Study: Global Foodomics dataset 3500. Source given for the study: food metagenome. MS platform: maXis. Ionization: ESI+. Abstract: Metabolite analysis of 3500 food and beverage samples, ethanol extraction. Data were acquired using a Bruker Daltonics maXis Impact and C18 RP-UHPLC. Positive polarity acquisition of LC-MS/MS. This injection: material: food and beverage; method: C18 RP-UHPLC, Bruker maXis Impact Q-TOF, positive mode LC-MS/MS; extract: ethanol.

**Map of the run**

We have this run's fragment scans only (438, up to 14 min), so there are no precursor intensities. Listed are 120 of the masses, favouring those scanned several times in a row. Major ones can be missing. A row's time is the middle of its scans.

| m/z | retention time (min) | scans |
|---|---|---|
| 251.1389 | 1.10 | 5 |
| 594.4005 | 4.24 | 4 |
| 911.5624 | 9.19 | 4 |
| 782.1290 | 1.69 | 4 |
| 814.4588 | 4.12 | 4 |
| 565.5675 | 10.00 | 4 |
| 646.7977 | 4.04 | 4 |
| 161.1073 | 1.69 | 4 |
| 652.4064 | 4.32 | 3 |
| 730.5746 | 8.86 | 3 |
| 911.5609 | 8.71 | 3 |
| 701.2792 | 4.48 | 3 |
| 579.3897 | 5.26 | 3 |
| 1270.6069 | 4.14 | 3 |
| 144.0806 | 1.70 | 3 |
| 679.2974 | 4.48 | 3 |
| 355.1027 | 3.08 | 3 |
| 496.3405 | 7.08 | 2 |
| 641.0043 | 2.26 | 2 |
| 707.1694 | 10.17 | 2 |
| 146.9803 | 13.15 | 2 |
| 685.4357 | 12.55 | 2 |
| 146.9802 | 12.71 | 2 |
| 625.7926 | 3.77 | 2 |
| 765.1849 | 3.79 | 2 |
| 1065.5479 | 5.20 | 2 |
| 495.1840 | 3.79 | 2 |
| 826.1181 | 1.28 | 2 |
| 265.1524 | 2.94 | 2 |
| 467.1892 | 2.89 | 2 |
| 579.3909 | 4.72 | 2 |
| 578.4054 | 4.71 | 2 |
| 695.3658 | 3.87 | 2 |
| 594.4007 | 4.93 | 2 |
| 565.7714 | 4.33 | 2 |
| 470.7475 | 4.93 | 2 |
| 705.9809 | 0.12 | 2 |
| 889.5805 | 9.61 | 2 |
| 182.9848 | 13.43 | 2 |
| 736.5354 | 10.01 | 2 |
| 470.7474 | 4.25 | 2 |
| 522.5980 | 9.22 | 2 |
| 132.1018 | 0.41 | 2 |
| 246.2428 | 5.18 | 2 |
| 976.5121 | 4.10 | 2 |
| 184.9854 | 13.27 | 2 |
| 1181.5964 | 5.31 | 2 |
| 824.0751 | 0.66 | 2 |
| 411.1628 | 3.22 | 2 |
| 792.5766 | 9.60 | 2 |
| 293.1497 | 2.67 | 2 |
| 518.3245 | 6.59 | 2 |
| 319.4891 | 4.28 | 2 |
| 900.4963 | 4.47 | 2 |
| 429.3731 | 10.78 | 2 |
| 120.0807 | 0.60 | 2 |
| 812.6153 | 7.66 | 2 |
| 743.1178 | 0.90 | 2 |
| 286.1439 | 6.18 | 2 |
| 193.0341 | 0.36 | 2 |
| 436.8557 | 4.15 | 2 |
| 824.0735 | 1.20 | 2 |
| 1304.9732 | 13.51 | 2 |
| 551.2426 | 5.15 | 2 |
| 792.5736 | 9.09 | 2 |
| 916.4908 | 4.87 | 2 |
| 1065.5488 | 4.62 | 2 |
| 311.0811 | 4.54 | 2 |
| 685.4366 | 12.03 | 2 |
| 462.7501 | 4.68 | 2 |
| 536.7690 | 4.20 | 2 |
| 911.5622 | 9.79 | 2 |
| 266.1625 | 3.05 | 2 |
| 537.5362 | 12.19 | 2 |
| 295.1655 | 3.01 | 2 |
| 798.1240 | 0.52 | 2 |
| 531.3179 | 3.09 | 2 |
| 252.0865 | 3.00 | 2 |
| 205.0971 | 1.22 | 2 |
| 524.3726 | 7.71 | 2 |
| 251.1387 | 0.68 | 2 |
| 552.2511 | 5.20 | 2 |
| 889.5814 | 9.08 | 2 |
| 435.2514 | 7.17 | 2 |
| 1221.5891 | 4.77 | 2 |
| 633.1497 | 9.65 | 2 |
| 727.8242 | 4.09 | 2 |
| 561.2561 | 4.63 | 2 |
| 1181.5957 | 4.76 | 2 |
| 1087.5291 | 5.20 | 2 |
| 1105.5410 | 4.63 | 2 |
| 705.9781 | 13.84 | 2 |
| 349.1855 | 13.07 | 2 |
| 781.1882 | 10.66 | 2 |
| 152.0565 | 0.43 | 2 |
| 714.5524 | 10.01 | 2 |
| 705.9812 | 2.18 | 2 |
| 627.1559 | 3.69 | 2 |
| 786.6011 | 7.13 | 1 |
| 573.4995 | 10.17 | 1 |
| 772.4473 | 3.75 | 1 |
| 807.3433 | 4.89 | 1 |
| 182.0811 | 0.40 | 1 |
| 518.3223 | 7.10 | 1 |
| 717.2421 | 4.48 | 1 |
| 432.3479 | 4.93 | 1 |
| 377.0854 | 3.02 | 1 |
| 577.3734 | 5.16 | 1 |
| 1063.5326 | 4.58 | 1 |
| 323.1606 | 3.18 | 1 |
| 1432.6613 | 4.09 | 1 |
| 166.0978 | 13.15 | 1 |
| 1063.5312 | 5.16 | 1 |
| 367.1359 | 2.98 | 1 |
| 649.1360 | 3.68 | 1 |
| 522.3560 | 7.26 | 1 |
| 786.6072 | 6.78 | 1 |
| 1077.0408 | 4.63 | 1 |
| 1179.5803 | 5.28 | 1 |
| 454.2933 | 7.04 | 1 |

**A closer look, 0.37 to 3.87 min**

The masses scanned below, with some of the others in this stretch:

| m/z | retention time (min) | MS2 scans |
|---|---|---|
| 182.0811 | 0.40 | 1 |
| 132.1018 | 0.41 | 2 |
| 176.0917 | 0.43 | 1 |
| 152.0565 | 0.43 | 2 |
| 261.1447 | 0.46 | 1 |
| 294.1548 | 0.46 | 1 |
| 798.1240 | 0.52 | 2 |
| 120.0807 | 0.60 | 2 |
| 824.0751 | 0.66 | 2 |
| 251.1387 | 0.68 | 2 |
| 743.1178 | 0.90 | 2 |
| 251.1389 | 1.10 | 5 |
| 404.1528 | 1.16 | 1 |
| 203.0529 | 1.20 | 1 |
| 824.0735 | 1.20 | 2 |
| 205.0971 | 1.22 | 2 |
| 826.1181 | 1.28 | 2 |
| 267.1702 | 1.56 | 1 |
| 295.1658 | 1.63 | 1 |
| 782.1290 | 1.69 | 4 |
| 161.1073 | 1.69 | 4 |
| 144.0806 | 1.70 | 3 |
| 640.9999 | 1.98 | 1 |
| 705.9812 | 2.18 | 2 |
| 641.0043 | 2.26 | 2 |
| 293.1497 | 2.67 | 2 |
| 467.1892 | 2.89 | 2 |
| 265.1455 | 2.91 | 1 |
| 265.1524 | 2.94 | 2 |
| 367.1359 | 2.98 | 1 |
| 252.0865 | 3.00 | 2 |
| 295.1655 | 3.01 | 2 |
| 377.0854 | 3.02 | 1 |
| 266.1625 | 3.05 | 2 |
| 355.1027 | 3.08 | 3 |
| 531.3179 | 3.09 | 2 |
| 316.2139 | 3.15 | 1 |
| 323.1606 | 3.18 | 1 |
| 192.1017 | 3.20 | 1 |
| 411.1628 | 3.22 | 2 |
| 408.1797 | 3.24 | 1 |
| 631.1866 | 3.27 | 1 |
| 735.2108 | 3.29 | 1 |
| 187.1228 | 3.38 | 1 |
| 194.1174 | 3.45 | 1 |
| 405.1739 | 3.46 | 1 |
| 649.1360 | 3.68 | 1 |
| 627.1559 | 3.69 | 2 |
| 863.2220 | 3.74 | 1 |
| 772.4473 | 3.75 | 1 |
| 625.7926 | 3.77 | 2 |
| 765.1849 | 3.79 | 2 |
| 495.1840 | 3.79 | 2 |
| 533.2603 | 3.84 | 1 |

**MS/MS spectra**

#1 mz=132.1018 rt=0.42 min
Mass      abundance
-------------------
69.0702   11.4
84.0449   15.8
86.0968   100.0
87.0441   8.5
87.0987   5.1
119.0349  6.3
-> Tentatively Leucine, CC(C)CC(N)C(=O)O or a related isomer (C6H13NO2, [M+H]+). Estimated probability 0.62.
Peak assignments: m/z 87.0441 C4H7O2+ (loss of C2H7N); m/z 86.0968 C5H12N+ (loss of CH2O2); m/z 84.0449 C4H6NO+; m/z 69.0702 C5H9+ (loss of CH5NO2)

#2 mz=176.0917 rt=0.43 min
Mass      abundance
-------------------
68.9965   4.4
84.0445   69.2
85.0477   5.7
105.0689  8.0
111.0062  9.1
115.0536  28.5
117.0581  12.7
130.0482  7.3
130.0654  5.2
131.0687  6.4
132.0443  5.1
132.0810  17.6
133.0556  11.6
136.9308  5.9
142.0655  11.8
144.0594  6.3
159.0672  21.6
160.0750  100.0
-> Ion C7H14NO4+, likely [M+H]+ of C7H13NO4; structure open. Much of the strong signal is not assigned to this ion.

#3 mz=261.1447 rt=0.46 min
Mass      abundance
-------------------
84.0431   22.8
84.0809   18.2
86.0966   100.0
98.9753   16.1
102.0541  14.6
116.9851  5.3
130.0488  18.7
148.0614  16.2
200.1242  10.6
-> Best ion formula, uncertain: C11H21N2O5+. This scan alone may not settle the call. Estimated probability 0.84.
Peak assignments: m/z 130.0488 C5H8NO3+; m/z 102.0541 C4H8NO2+; m/z 86.0966 C5H12N+; m/z 84.0809 C5H10N+

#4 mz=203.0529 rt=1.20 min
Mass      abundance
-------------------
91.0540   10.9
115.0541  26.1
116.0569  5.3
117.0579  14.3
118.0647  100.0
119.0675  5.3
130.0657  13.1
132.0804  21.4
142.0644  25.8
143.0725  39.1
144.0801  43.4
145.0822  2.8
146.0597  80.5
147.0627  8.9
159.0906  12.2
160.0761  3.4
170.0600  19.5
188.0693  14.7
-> Low-mass fragments fit 130.0657 C9H8N+, 115.0541 C9H7+, 91.0540 C7H7+. Formula: undetermined. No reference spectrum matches.

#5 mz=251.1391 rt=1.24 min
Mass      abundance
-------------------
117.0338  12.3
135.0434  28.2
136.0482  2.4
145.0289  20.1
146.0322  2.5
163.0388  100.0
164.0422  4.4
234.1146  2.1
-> [M+H]+ of C13H18N2O3, probably Caffeoyl putrescin, NCCCCNC(=O)C=Cc1ccc(O)c(O)c1. Estimated probability 0.88.
Peak assignments: m/z 163.0388 C9H7O3+ caffeoyl acylium; m/z 135.0434 C8H7O2+ from *C=Cc1ccc(O)c(O)c1; m/z 117.0338 C8H5O+
Ranked candidates for C13H18N2O3 [M+H]+: Caffeoyl putrescin, NCCCCNC(=O)C=Cc1ccc(O)c(O)c1, p=88%; something else, p=12%

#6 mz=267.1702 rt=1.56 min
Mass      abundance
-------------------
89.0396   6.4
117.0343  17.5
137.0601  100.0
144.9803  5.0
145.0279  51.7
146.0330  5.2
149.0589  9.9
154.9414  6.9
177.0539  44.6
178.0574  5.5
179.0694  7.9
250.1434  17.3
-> Best ion formula, uncertain: C14H23N2O3+. Estimated probability 0.68.
Peak assignments: m/z 250.1434 C14H20NO3+ (loss of NH3); m/z 179.0694 C10H11O3+ (loss of C4H12N2); m/z 149.0589 C9H9O2+; m/z 145.0279 C9H5O2+; m/z 137.0601 C8H9O2+
Ranked candidates: COc1cc(CCC(=O)NCCCCN)ccc1O as [M+H]+, p=15%; COc1cc(C=CC(=O)NCC(C)C)ccc1O as [M+NH4]+, p=13%; N-butyl-3-(4-hydroxy-3-methoxyphenyl)prop-2-enamide, CCCCNC(=O)C=Cc1ccc(O)c(OC)c1 as [M+NH4]+, p=4%; something else, p=68%

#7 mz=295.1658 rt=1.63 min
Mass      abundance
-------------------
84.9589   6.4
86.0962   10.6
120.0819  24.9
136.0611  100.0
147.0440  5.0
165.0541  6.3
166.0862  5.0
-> Tentatively H-Leu-Tyr-OH, CC(C)CC(N)C(=O)NC(Cc1ccc(O)cc1)C(=O)O or a related isomer (C15H22N2O4, [M+H]+). This scan alone may not settle the call. Estimated probability 0.53.
Peak assignments: m/z 166.0862 C9H12NO2+; m/z 165.0541 C9H9O3+; m/z 147.0440 C9H7O2+; m/z 136.0611 C4H10NO4+; m/z 86.0962 C5H12N+

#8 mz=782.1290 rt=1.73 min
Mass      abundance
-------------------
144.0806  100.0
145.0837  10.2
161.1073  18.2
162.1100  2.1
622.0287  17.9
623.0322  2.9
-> Low-mass fragments fit 161.1073 C10H13N2+, 144.0806 C10H10N+. Formula: undetermined. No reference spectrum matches.

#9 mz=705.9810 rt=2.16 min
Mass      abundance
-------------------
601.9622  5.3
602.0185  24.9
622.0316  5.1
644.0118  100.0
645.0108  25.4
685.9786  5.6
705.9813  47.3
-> Formula: undetermined. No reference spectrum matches.

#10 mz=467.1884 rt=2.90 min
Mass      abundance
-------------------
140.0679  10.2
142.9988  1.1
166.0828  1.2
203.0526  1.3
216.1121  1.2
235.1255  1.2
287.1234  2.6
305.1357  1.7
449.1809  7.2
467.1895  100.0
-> Composition C21H32NaO10+; not identified further. This scan alone may not settle the call.

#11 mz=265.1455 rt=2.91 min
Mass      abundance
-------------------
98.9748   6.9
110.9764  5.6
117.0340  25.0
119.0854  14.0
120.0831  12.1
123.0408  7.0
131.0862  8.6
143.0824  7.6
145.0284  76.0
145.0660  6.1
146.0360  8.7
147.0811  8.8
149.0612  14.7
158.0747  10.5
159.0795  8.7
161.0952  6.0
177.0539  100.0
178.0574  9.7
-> Low-mass fragments fit 131.0862 C10H11+, 119.0854 C9H11+. Formula: undetermined. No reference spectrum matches.

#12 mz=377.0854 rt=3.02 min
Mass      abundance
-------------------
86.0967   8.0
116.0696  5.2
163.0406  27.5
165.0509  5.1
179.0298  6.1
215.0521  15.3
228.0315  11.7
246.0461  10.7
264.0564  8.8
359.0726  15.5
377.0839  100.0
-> Low-mass fragments fit 116.0696 C5H10NO2+, 86.0967 C5H12N+. Formula: undetermined. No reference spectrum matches.

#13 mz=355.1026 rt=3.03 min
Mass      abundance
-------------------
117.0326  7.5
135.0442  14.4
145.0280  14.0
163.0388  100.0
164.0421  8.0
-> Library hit: Chlorogenic Acid; C16H18O9; [M+H]+; O=C(C=Cc1ccc(O)c(O)c1)OC1CC(O)(C(=O)O)CC(O)C1O. Alternative with the same formula: Cryptochlorogenic acid (O=C(C=Cc1ccc(O)c(O)c1)OC1C(O)CC(O)(C(=O)O)CC1O).
Peak assignments: m/z 163.0388 C9H7O3+; m/z 145.0280 C9H5O2+; m/z 135.0442 C8H7O2+; m/z 117.0326 C8H5O+

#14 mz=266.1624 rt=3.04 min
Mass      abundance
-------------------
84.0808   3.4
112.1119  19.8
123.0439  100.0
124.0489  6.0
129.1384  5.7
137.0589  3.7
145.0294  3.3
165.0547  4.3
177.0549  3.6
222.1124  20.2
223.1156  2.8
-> Low-mass fragments fit 129.1384 C7H17N2+, 112.1119 C7H14N+. Formula: undetermined. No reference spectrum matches.

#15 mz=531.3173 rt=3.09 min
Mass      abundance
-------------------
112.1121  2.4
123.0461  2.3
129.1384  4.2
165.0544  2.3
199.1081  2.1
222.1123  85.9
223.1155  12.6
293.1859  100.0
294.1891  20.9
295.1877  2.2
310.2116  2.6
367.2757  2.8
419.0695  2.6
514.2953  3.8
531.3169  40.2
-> [M+H]+ of C28H42N4O6: Kukoamine A, O=C(CCc1ccc(O)c(O)c1)NCCCNCCCCNCCCNC(=O)CCc1ccc(O)c(O)c1, or an isomer much like it. Estimated probability 0.96.
Peak assignments: m/z 531.3169 C28H43N4O6+ precursor; m/z 293.1859 C16H25N2O3+; m/z 222.1123 C12H16NO3+; m/z 129.1384 C7H17N2+
Ranked candidates for C28H42N4O6 [M+H]+: Kukoamine A, O=C(CCc1ccc(O)c(O)c1)NCCCNCCCCNCCCNC(=O)CCc1ccc(O)c(O)c1, p=41%; Kukoamine B, NCCCN(CCCCNCCCNC(=O)CCc1ccc(O)c(O)c1)C(=O)CCc1ccc(O)c(O)c1, p=14%; something else, p=45%

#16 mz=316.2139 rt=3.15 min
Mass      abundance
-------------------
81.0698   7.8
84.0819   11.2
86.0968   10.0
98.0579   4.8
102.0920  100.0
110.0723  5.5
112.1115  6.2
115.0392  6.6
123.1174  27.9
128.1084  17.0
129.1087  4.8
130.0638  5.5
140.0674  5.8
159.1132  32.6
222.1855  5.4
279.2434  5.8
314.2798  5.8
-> Ion C16H30NO5+, likely [M+H]+ of C16H29NO5; structure open. This scan alone may not settle the call. Estimated probability 0.76.
Peak assignments: m/z 222.1855 C14H24NO+ (loss of C2H6O4); m/z 123.1174 C9H15+; m/z 115.0392 C5H7O3+; m/z 112.1115 C7H14N+; m/z 102.0920 C5H12NO+; m/z 86.0968 C5H12N+; m/z 81.0698 C6H9+

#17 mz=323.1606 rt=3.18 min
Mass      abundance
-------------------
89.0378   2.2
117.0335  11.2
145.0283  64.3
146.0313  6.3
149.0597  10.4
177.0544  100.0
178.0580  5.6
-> Ion C16H23N2O5+, likely [M+H]+ of C16H22N2O5; structure open. Estimated probability 0.99.
Peak assignments: m/z 177.0544 C10H9O3+; m/z 149.0597 C9H9O2+; m/z 145.0283 C9H5O2+; m/z 117.0335 C8H5O+
Ranked candidates for C16H22N2O5 [M+H]+: Feruloyl lysine, COc1cc(C=CC(=O)NCCCCC(N)C(=O)O)ccc1O (in silico), p=12%; COc1cc(C=CC(=O)NC(CCCCN)C(=O)O)ccc1O (in silico), p=3%; something else, p=85%

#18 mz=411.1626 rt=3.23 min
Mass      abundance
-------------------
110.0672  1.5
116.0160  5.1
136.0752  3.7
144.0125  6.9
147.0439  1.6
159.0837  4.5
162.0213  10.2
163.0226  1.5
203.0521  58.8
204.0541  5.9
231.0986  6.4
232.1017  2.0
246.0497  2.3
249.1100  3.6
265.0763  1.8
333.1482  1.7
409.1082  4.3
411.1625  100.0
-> Ion C18H28NaO9+, likely [M+Na]+ of C18H28O9; structure open. Estimated probability 0.82.
Peak assignments: m/z 411.1625 C18H28NaO9+ precursor; m/z 249.1100 C12H18NaO4+; m/z 231.0986 C12H16NaO3+; m/z 203.0521 C6H12NaO6+

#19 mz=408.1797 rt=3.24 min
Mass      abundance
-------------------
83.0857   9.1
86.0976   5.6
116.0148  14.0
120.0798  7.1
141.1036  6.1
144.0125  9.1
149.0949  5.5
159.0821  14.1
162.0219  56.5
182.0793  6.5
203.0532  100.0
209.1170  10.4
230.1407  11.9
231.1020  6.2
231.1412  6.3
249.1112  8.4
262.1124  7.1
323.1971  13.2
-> Ion C16H30N3O7S+, likely [M+H]+ of C16H29N3O7S; structure open. This scan alone may not settle the call. Estimated probability 0.91.
Peak assignments: m/z 249.1112 C14H17O4+; m/z 231.1412 C12H23O2S+; m/z 231.1020 C14H15O3+; m/z 230.1407 C14H18N2O+•; m/z 209.1170 C12H17O3+; m/z 162.0219 C5H8NO3S+; m/z 120.0798 C8H10N+; m/z 83.0857 C6H11+

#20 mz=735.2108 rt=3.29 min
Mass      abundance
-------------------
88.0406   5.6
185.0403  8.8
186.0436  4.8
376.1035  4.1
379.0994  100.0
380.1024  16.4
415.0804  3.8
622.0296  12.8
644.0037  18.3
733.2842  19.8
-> Best ion formula, uncertain: C32H40NaO18+. Estimated probability 0.70.
Peak assignments: m/z 379.0994 C16H20NaO9+

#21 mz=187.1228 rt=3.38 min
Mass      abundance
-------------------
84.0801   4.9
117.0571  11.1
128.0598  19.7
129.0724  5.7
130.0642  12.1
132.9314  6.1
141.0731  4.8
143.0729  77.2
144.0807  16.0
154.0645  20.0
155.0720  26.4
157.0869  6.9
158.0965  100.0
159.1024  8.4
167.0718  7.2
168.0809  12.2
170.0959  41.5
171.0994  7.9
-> Tentatively Tetrahydroharman, CC1NCCc2c1[nH]c1ccccc21 (C12H14N2, [M+H]+). Estimated probability 0.63.
Peak assignments: m/z 170.0959 C12H12N+ (loss of NH3); m/z 158.0965 C11H12N+ (loss of CH3N); m/z 155.0720 C11H9N+•; m/z 144.0807 C10H10N+ (loss of C2H5N); m/z 143.0729 C10H9N+•; m/z 130.0642 C9H8N+ (loss of C3H7N); m/z 117.0571 C8H7N+•; m/z 84.0801 C5H10N+
Ranked candidates for C12H14N2 [M+H]+: Tetrahydroharman, CC1NCCc2c1[nH]c1ccccc21, p=63%; 1-methyl-2,3,4,5-tetrahydro-1H-pyrido[4,3-b]indole, CC1NCCc2[nH]c3ccccc3c21, p=6%; something else, p=31%

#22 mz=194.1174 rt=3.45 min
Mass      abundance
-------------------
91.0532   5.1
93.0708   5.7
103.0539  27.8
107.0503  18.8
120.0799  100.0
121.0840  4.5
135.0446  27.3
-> Tentatively Ethyl L-phenylalanate, CCOC(=O)C(N)Cc1ccccc1 (C11H15NO2, [M+H]+). Estimated probability 0.63. Class: Carboxylic acids and derivatives.
Peak assignments: m/z 135.0446 C8H7O2+ (loss of C3H9N); m/z 120.0799 C8H10N+ (loss of C3H6O2); m/z 103.0539 C8H7+ (loss of C3H9NO2); m/z 91.0532 C7H7+
Ranked candidates for C11H15NO2 [M+H]+: Ethyl L-phenylalanate, CCOC(=O)C(N)Cc1ccccc1, p=63%; something else, p=37%

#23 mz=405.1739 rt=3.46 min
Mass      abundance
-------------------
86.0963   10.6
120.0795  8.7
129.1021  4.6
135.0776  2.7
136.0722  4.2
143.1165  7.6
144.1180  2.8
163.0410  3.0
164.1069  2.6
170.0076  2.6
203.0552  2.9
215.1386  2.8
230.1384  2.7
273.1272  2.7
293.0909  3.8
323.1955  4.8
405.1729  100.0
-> Low-mass fragments fit 170.0076 C6H4NO5+, 164.1069 C10H14NO+, 129.1021 C6H13N2O+, 86.0963 C5H12N+. Formula: undetermined. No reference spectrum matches.

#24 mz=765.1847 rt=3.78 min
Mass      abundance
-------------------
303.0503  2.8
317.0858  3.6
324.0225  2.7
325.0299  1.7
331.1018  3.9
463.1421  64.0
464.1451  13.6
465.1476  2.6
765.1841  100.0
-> [M+Na]+ of C32H38O20: quercetin 3-(2G-xylosylrutinoside), CC1OC(OCC2OC(Oc3c(-c4ccc(O)c(O)c4)oc4cc(O)cc(O)c4c3=O)C(OC3OCC(O)C(O)C3O)C(O)C2O)C(O)C(O)C1O, or an isomer much like it. Estimated probability 0.98. Class: Flavonoids.
Peak assignments: m/z 765.1841 C32H38NaO20+ precursor; m/z 331.1018 C14H19O9+; m/z 317.0858 C13H17O9+; m/z 303.0503 C15H11O7+
Ranked candidates for C32H38O20 [M+Na]+: quercetin 3-(2G-xylosylrutinoside), CC1OC(OCC2OC(Oc3c(-c4ccc(O)c(O)c4)oc4cc(O)cc(O)c4c3=O)C(OC3OCC(O)C(O)C3O)C(O)C2O)C(O)C(O)C1O, p=8%; CC1OC(OCC2OC(Oc3c(-c4ccc(O)c(O)c4)oc4cc(O)cc(O)c4c3=O)C(OC3OCC(O)(CO)C3O)C(O)C2O)C(O)C(O)C1O, p=7%; Helicianeoide B, CC1OC(Oc2c(-c3ccc(O)c(O)c3)oc3cc(O)cc(O)c3c2=O)C(OC2OC(COC3OCC(O)C(O)C3O)C(O)C(O)C2O)C(O)C1O, p=4%; CC1OC(OCC2OC(Oc3c(-c4ccc(O)c(O)c4)oc4cc(O)cc(O)c4c3=O)C(O)C(OC3OCC(O)C(O)C3O)C2O)C(O)C(O)C1O, p=3%; something else, p=78%

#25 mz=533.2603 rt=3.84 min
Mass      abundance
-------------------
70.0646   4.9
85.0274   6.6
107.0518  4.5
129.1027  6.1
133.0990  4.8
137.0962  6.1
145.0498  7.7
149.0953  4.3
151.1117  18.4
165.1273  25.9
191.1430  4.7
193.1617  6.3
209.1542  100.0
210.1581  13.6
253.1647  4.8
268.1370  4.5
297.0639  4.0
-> Ion C25H41O12+, likely [M+H]+ of C25H40O12; structure open. Estimated probability 0.95.
Peak assignments: m/z 253.1647 C11H25O6+; m/z 209.1542 C13H21O2+; m/z 191.1430 C13H19O+; m/z 165.1273 C11H17O+; m/z 151.1117 C10H15O+; m/z 149.0953 C10H13O+; m/z 145.0498 C6H9O4+; m/z 137.0962 C9H13O+; m/z 85.0274 C4H5O2+

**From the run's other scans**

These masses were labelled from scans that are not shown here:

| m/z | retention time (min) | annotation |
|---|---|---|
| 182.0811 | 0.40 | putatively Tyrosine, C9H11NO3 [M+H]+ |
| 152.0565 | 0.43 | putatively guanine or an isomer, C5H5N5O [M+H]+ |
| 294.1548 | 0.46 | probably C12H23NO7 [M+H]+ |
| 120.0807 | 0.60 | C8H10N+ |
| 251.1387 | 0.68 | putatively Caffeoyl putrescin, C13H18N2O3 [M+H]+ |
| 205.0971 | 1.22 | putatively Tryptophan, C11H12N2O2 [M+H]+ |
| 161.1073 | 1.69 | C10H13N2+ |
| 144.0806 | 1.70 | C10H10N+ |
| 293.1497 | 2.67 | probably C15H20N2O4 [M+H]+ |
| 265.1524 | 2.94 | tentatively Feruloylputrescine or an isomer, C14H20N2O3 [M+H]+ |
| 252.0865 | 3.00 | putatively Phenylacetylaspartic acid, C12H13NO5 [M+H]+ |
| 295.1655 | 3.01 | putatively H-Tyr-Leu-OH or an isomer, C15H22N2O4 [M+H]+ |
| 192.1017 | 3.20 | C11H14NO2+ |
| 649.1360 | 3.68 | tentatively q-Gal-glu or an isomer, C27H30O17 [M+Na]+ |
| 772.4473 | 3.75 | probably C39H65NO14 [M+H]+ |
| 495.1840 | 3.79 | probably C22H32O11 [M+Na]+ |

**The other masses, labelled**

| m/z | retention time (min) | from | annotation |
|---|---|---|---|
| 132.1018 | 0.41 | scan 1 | tentatively Leucine or an isomer, C6H13NO2 [M+H]+ |
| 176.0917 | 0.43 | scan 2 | probably C7H13NO4 [M+H]+ (the spectrum may be mixed) |
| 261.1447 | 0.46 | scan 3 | tentatively C11H21N2O5+ |
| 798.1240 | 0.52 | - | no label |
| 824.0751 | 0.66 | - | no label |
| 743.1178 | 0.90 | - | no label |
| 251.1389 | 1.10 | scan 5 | likely Caffeoyl putrescin, C13H18N2O3 [M+H]+ |
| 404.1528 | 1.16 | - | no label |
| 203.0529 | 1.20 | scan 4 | no label |
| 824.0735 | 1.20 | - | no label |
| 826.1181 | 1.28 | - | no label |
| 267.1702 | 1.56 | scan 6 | tentatively C14H23N2O3+ |
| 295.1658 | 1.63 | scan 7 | tentatively H-Leu-Tyr-OH or an isomer, C15H22N2O4 [M+H]+ |
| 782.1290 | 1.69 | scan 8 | no label |
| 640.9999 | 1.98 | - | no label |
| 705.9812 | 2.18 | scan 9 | no label |
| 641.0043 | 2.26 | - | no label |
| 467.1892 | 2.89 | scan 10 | probably C21H32NaO10+ |
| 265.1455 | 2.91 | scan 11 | no label |
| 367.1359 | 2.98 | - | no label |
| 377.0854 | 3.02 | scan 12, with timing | probably [M+Na]+ of the molecule that gives 355.1027 (putatively Chlorogenic Acid or an isomer) |
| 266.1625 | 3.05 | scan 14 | no label |
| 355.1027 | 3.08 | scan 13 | putatively Chlorogenic Acid or an isomer, C16H18O9 [M+H]+ |
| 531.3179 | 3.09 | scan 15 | Kukoamine A or an isomer, C28H42N4O6 [M+H]+ |
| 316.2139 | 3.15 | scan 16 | probably C16H29NO5 [M+H]+ |
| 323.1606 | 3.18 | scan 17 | probably C16H22N2O5 [M+H]+ |
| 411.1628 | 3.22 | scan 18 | probably C18H28O9 [M+Na]+ |
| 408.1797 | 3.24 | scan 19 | probably C16H29N3O7S [M+H]+ |
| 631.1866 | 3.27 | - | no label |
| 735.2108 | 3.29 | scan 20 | tentatively C32H40NaO18+ |
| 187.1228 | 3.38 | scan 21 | tentatively Tetrahydroharman, C12H14N2 [M+H]+ |
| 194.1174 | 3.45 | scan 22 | tentatively Ethyl L-phenylalanate, C11H15NO2 [M+H]+ |
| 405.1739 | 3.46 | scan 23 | no label |
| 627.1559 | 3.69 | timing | probably [M+H]+ of the molecule that gives 649.1360 (tentatively q-Gal-glu or an isomer) |
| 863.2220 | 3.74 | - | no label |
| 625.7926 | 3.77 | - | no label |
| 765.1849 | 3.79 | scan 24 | quercetin 3-(2G-xylosylrutinoside) or an isomer, C32H38O20 [M+Na]+ |
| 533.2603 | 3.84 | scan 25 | probably C25H40O12 [M+H]+ |

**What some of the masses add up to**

- At 3.08 min, 2 masses probably come from one molecule, putatively Chlorogenic Acid or an isomer (C16H18O9): 355.1027 [M+H]+ and 377.0854 [M+Na]+.
- At 3.68 min, 2 masses probably come from one molecule, tentatively q-Gal-glu or an isomer (C27H30O17): 649.1360 [M+Na]+ and 627.1559 [M+H]+.